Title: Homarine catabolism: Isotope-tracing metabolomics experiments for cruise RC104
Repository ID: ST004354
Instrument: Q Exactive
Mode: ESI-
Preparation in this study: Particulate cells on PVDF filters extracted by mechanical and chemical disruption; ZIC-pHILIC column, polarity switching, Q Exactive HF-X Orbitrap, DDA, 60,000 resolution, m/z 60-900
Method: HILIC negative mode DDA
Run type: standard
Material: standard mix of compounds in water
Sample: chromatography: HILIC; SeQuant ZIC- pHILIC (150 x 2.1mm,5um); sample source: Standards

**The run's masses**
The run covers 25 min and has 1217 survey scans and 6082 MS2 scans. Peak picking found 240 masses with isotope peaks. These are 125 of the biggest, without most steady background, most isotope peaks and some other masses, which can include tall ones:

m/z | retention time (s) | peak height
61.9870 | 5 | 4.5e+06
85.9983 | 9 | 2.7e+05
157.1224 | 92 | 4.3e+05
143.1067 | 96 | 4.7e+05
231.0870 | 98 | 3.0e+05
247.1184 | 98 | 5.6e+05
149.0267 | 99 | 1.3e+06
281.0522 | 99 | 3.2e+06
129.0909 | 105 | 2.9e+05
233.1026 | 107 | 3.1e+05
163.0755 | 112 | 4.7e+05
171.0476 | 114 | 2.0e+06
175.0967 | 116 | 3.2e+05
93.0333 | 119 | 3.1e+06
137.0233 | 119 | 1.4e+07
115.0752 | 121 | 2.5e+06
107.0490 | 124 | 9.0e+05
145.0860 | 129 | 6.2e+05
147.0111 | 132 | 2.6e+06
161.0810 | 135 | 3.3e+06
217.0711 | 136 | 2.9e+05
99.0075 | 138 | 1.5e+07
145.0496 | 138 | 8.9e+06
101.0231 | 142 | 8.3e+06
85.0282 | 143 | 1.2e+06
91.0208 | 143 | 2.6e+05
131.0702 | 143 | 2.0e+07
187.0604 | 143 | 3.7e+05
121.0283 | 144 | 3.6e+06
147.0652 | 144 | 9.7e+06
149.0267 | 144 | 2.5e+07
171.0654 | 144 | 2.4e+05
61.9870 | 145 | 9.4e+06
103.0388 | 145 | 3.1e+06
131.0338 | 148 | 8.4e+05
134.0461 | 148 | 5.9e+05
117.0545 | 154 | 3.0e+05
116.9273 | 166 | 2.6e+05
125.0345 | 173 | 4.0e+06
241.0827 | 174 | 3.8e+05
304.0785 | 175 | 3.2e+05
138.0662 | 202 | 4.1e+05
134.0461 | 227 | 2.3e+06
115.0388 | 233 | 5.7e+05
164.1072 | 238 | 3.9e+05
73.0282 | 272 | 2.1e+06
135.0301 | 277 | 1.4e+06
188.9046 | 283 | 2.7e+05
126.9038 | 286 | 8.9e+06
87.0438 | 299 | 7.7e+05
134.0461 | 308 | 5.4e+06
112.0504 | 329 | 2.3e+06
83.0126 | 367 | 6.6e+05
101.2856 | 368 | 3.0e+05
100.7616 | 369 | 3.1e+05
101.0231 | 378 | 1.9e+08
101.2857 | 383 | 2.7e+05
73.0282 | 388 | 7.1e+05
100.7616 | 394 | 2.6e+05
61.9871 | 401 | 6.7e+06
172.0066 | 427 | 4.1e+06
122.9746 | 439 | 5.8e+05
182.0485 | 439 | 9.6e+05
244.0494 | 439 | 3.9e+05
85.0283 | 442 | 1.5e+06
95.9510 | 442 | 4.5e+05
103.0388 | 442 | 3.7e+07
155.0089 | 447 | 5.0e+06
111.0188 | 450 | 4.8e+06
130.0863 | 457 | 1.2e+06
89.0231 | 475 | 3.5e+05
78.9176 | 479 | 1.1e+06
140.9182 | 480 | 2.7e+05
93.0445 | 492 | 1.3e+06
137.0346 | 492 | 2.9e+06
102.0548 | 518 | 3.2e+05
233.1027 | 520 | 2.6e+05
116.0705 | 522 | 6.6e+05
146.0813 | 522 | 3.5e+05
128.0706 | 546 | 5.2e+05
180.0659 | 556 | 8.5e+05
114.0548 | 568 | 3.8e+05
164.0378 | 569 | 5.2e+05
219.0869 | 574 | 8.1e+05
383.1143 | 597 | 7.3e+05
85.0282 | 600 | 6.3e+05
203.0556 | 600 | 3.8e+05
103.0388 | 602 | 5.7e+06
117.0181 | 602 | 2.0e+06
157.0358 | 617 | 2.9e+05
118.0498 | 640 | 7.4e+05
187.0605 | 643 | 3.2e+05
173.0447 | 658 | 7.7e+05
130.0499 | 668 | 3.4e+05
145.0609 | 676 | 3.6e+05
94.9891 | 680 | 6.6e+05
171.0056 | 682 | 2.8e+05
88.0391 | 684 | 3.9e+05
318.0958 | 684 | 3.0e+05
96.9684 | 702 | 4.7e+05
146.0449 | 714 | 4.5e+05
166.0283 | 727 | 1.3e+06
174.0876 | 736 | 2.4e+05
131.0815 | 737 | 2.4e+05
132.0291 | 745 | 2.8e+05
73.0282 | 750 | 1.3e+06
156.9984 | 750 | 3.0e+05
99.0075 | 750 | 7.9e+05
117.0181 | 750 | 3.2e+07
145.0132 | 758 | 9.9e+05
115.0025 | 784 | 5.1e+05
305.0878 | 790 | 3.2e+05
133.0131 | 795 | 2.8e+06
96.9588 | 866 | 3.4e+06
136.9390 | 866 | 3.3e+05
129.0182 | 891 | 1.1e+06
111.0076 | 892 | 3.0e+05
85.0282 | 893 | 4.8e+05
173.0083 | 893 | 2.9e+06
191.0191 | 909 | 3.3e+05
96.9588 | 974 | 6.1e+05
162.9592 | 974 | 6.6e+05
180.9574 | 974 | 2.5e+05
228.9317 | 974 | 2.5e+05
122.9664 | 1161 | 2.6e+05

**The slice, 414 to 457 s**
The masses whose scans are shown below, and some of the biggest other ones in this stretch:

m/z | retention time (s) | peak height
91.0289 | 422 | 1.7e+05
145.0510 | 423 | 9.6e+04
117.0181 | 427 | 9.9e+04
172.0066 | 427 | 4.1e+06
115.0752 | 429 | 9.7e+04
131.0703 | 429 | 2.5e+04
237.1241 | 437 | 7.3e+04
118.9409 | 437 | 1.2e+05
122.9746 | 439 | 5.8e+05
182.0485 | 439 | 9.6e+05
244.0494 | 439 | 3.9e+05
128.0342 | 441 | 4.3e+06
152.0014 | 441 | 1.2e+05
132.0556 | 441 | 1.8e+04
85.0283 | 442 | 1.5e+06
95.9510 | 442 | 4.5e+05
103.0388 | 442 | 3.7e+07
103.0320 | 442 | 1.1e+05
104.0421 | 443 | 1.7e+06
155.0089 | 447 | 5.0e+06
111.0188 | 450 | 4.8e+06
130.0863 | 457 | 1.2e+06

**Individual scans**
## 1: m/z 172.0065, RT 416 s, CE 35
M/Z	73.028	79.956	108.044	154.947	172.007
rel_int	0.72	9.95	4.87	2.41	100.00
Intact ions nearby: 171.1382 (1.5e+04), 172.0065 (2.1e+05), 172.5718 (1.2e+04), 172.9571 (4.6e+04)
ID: C6H6NO3S-; most likely C6H7NO3S as [M-H]-. No structure assigned. Confidence 0.73.
Fragment ions: 73.028 = C3H5O2- (loss of C3HNOS); 108.044 = C6H6NO- (loss of O2S); 172.007 = precursor
Structure candidates for C6H7NO3S [M-H]-, most likely first: Metanilic acid, Nc1cccc(S(=O)(=O)O)c1: 0.07; Aniline-2-sulfonic acid, Nc1ccccc1S(=O)(=O)O: 0.07; Sulfanilic acid, Nc1ccc(S(=O)(=O)O)cc1: 0.07; Cc1ccn(O)c(=S(=O)=O)c1: 0.04; 4-methylpyridine-3-sulfonic acid, Cc1ccncc1S(=O)(=O)O: 0.03; something else: 0.72

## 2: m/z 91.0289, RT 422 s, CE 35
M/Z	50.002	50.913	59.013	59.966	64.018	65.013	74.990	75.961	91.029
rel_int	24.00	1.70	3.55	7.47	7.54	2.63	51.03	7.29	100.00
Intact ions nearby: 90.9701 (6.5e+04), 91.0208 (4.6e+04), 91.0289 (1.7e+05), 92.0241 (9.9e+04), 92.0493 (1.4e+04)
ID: Losses from the precursor: HCN to 64.018.

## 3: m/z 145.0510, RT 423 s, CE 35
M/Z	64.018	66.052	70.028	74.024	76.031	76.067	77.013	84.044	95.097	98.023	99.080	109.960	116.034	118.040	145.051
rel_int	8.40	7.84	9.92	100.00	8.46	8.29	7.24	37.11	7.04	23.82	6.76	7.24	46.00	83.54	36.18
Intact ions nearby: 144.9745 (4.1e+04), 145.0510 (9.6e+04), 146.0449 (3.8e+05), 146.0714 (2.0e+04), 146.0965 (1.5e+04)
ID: The ion is C7H5N4-. A better scan would help confirm this. Some main peaks are unassigned, so the spectrum may be mixed.

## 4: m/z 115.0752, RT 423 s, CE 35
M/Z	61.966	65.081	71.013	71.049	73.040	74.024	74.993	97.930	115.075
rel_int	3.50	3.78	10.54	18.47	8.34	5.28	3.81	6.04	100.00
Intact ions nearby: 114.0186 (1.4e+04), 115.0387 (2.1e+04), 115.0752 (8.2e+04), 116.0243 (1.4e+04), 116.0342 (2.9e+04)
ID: The ion is C6H11O2-. A better scan would help confirm this.

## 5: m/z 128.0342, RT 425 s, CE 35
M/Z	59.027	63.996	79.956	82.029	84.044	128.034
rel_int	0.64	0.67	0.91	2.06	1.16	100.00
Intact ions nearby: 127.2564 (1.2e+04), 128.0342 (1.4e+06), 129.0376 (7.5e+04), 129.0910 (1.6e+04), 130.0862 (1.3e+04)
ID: The ion is C5H6NO3-. Confidence 0.92.
Fragment ions: 82.029 = C4H4NO- (loss of CH2O2); 84.044 = C4H6NO- (loss of CO2); 128.034 = precursor

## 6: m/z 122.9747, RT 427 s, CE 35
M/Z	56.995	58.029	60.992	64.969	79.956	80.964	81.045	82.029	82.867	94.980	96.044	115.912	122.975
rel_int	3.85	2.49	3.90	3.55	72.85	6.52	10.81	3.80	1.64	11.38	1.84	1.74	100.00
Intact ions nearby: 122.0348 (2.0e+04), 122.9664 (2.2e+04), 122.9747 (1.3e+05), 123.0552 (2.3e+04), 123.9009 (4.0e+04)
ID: The ion is C2H3O4S-. Confidence 1.00. Likely class: Organic sulfonic acids and derivatives.
Fragment ions: 60.992 = CHO3- (loss of CH2OS); 64.969 = HO2S- (loss of C2H2O2); 80.964 = HO3S- (loss of C2H2O); 94.980 = CH3O3S- (loss of CO); 122.975 = precursor

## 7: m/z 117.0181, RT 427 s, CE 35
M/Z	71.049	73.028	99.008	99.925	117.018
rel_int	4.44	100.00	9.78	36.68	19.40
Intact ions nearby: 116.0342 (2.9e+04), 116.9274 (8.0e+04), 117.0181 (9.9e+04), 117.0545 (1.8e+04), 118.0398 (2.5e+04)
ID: C4H5O4-; most likely C4H6O4 as [M-H]-. No structure assigned. Confidence 0.99.
Fragment ions: 73.028 = C3H5O2- (loss of CO2); 99.008 = C4H3O3- (loss of H2O); 117.018 = precursor
Structure candidates for C4H6O4 [M-H]-, most likely first: Succinic acid, O=C(O)CCC(=O)O: 0.38; something else: 0.62

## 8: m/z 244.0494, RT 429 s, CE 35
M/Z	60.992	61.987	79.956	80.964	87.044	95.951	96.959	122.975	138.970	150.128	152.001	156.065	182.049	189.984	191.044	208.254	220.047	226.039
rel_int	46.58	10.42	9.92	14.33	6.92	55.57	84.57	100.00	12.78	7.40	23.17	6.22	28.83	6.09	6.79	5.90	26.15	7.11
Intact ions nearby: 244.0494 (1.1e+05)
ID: The ion is C6H14NO7S-. Confidence 0.93. Likely class: Organic sulfuric acids and derivatives.
Fragment ions: 60.992 = CHO3-; 80.964 = HO3S-; 87.044 = C4H7O2-; 96.959 = HO4S-; 122.975 = C2H3O4S-; 138.970 = C2H3O5S-; 152.001 = C3H6NO4S- (loss of C3H8O3); 182.049 = C5H12NO4S- (loss of CH2O3)

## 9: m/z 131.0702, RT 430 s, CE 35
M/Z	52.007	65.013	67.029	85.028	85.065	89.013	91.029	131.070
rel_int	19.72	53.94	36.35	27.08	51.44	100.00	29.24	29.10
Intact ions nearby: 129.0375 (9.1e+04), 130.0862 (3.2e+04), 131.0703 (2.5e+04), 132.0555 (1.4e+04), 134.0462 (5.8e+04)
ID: Losses from the precursor: CH2O2 to 85.065, C2H6O to 85.028.

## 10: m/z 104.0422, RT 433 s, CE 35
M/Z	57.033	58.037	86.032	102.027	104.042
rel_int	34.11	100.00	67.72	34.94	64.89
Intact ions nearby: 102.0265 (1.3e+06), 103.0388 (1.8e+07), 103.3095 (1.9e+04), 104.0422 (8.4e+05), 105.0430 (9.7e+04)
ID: Losses from the precursor: H2O to 86.032, CH2O2 to 58.037.

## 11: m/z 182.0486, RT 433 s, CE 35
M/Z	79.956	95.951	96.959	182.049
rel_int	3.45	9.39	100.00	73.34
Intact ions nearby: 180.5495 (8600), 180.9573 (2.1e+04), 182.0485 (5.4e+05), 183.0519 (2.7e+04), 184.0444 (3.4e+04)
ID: Best ion formula, uncertain: C5H12NO4S-. Confidence 0.68.
Fragment ions: 96.959 = HO4S- (loss of C5H11N); 182.049 = precursor

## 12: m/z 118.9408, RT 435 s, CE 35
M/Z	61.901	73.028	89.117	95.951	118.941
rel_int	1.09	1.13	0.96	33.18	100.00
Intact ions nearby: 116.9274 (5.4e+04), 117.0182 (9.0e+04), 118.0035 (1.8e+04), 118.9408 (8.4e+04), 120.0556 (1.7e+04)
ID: Likely inorganic or metal-containing ion. Confidence 0.65.

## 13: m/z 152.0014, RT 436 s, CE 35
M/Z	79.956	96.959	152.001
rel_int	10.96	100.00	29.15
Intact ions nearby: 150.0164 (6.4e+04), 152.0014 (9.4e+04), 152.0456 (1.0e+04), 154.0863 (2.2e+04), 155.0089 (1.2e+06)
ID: Appears at about the same time as scan 8, whose fragments include this mass, so it may be a piece broken off in the ion source. Going by this scan only: Best ion formula, uncertain: C3H6NO4S-. Confidence 0.81.
Fragment ions: 96.959 = HO4S- (loss of C3H5N); 152.001 = precursor
Structure candidates for C3H7NO4S [M-H]-, most likely first: (propan-2-ylideneamino) hydrogen sulfate, CC(C)=NOS(=O)(=O)O: 0.17; 2-aminoprop-2-enyl hydrogen sulfate, C=C(N)COS(=O)(=O)O: 0.08; (prop-2-enylamino) hydrogen sulfate, C=CCNOS(=O)(=O)O: 0.06; something else: 0.69

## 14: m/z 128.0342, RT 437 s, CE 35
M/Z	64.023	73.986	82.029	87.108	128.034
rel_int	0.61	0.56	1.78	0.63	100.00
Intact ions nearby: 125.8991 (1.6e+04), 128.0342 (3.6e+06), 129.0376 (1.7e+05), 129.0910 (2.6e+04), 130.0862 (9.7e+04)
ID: Best ion formula, uncertain: C5H6NO3-. Confidence 0.58.
Fragment ions: 73.986 = CNO3- (loss of C4H6); 82.029 = C4H4NO- (loss of CH2O2); 128.034 = precursor

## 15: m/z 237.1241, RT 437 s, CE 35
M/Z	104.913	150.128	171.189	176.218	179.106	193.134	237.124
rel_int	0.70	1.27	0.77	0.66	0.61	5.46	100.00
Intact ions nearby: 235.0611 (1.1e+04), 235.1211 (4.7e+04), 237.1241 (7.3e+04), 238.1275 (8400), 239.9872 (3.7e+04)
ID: The ion is C12H17N2O3-. Confidence 0.99.
Fragment ions: 150.128 = C10H16N- (loss of C2HNO3); 179.106 = C11H15O2- (loss of CH2N2O); 193.134 = C11H17N2O- (loss of CO2); 237.124 = precursor

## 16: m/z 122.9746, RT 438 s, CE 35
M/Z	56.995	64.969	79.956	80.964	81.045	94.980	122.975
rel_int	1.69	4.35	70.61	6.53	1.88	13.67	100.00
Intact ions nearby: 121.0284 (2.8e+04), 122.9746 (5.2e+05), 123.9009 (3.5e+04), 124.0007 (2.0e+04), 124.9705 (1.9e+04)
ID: Comes out with scan 8, whose fragments include this mass, so it may be a piece formed before the scan. Going by this scan only: The ion is C2H3O4S-. Confidence 1.00. Likely class: Organic sulfonic acids and derivatives.
Fragment ions: 64.969 = HO2S- (loss of C2H2O2); 80.964 = HO3S- (loss of C2H2O); 94.980 = CH3O3S- (loss of CO); 122.975 = precursor

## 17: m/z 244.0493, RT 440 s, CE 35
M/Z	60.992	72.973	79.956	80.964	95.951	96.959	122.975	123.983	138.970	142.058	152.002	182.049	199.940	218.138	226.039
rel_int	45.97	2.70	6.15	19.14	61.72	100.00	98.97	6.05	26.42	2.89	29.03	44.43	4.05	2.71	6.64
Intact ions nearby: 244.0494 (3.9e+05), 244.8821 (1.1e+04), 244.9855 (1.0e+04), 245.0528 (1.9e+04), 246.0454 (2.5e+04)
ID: C6H14NO7S-; most likely C6H15NO7S as [M-H]-. No structure assigned. Confidence 0.84. Likely class: Organic sulfuric acids and derivatives.
Fragment ions: 60.992 = CHO3-; 80.964 = HO3S-; 96.959 = HO4S-; 122.975 = C2H3O4S-; 138.970 = C2H3O5S-; 152.002 = C3H6NO4S- (loss of C3H8O3); 182.049 = C5H12NO4S- (loss of CH2O3); 226.039 = C6H12NO6S- (loss of H2O)
Structure candidates for C6H15NO7S [M-H]-, most likely first: O=S(=O)(O)OCC[N+]([O-])(CCO)CCO (in silico): 0.17; something else: 0.83

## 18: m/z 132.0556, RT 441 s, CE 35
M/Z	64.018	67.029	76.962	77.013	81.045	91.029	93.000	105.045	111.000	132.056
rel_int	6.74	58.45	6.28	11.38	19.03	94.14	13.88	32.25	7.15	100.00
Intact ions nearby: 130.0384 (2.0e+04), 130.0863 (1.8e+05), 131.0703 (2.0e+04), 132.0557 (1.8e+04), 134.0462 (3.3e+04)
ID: Losses from the precursor: HCN to 105.045. Ranked ion formulas (unconfirmed): C7H6N3- 0.82. If right, neutral C7H7N3, [M-H]-. Under C7H6N3-: fragment formulas: 105.045 C6H5N2-, 91.029 C5H3N2-, 77.013 C4HN2-, 67.029 C3H3N2-, 64.018 C4H2N-.

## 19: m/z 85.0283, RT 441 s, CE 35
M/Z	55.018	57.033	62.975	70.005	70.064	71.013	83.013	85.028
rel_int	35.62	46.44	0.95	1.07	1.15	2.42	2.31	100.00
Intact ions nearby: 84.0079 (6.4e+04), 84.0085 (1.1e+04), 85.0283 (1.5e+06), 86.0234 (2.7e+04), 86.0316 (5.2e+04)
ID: Losses from the precursor: CO to 57.033, CH2O to 55.018. Low-mass fragments fit 71.013 C3H3O2-, 57.033 C3H5O-, 55.018 C3H3O-.

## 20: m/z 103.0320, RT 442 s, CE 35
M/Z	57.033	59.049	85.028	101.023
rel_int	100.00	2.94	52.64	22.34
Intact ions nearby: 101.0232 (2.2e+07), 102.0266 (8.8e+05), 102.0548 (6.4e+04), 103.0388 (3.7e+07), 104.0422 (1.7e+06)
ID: Unknown. The spectrum may be mixed.

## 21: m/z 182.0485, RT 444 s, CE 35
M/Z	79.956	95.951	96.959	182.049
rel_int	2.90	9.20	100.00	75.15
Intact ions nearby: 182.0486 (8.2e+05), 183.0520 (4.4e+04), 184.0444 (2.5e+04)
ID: Best ion formula, uncertain: C5H12NO4S-. Confidence 0.68.
Fragment ions: 96.959 = HO4S- (loss of C5H11N); 182.049 = precursor

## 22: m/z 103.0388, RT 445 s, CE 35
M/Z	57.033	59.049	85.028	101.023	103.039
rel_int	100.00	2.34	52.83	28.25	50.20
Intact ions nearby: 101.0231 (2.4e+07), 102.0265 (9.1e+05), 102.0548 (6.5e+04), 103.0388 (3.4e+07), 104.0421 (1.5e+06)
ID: The ion is C4H7O3-. Confidence 0.92.
Fragment ions: 57.033 = C3H5O- (loss of CH2O2); 85.028 = C4H5O2- (loss of H2O); 103.039 = precursor

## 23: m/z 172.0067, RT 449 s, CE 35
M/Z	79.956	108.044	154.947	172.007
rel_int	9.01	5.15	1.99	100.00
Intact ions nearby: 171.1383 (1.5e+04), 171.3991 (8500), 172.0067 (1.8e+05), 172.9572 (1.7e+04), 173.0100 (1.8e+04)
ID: C6H6NO3S-; most likely C6H7NO3S as [M-H]-. No structure assigned. Confidence 0.73.
Fragment ions: 108.044 = C6H6NO- (loss of O2S); 172.007 = precursor
Structure candidates for C6H7NO3S [M-H]-, most likely first: Metanilic acid, Nc1cccc(S(=O)(=O)O)c1: 0.07; Aniline-2-sulfonic acid, Nc1ccccc1S(=O)(=O)O: 0.07; Sulfanilic acid, Nc1ccc(S(=O)(=O)O)cc1: 0.07; Cc1ccn(O)c(=S(=O)=O)c1: 0.04; 4-methylpyridine-3-sulfonic acid, Cc1ccncc1S(=O)(=O)O: 0.03; something else: 0.72

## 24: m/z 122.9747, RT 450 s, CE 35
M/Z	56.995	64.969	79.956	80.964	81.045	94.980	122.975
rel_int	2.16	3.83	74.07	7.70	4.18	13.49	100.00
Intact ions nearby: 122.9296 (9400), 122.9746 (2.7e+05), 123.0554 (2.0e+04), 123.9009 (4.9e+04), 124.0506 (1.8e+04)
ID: Elutes with scan 17, which has this ion among its fragments, so it may be a piece broken off in the ion source. Without that clue: The ion is C2H3O4S-. Confidence 1.00.
Fragment ions: 64.969 = HO2S- (loss of C2H2O2); 80.964 = HO3S- (loss of C2H2O); 94.980 = CH3O3S- (loss of CO); 122.975 = precursor

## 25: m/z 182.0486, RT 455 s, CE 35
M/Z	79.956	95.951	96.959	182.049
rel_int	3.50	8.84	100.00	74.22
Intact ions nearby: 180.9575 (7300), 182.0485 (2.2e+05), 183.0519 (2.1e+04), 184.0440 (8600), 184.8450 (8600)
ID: Best ion formula, uncertain: C5H12NO4S-. Confidence 0.68.
Fragment ions: 96.959 = HO4S- (loss of C5H11N); 182.049 = precursor

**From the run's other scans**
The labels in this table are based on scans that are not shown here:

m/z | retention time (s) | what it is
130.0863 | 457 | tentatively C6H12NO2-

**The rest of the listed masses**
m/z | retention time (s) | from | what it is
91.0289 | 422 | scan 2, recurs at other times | unknown (perhaps background, or a peak's tail)
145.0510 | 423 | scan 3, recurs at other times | probably C7H5N4- (the spectrum may be mixed) (perhaps background, or a peak's tail)
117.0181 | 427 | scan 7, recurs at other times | probably C4H6O4 [M-H]- (perhaps background, or a peak's tail)
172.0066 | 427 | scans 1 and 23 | probably C6H7NO3S [M-H]-
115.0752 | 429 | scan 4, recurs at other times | probably C6H11O2- (perhaps background, or a peak's tail)
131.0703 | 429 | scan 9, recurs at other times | unknown (perhaps background, or a peak's tail)
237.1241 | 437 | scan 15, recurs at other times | C12H17N2O3- (perhaps background, or a peak's tail)
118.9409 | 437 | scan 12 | probably an inorganic or metal-containing ion
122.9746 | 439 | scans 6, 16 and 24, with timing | C2H3O4S-, probably an in-source fragment of the molecule that gives 244.0494 (C6H15NO7S)
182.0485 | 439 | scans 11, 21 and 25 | tentatively C5H12NO4S-
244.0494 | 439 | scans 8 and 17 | probably C6H15NO7S [M-H]-
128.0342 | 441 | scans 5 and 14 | C5H6NO3-
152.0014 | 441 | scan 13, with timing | C3H6NO4S-, probably an in-source fragment of the molecule that gives 244.0494 (C6H15NO7S)
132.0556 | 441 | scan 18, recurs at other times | unknown (perhaps background, or a peak's tail)
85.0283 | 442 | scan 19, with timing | probably an in-source fragment of the molecule that gives 103.0388 (C4H7O3-)
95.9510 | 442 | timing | probably an in-source fragment of the molecule that gives 244.0494 (C6H15NO7S)
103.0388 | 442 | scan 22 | C4H7O3-
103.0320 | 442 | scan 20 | unknown
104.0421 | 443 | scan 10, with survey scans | probably an isotope peak of 103.0388
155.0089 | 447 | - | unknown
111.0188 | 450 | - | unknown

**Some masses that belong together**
- At 439 s, 4 masses probably come from one molecule, C6H15NO7S: 244.0494 [M-H]-, 95.9510 fragment, 122.9746 fragment and 152.0014 fragment.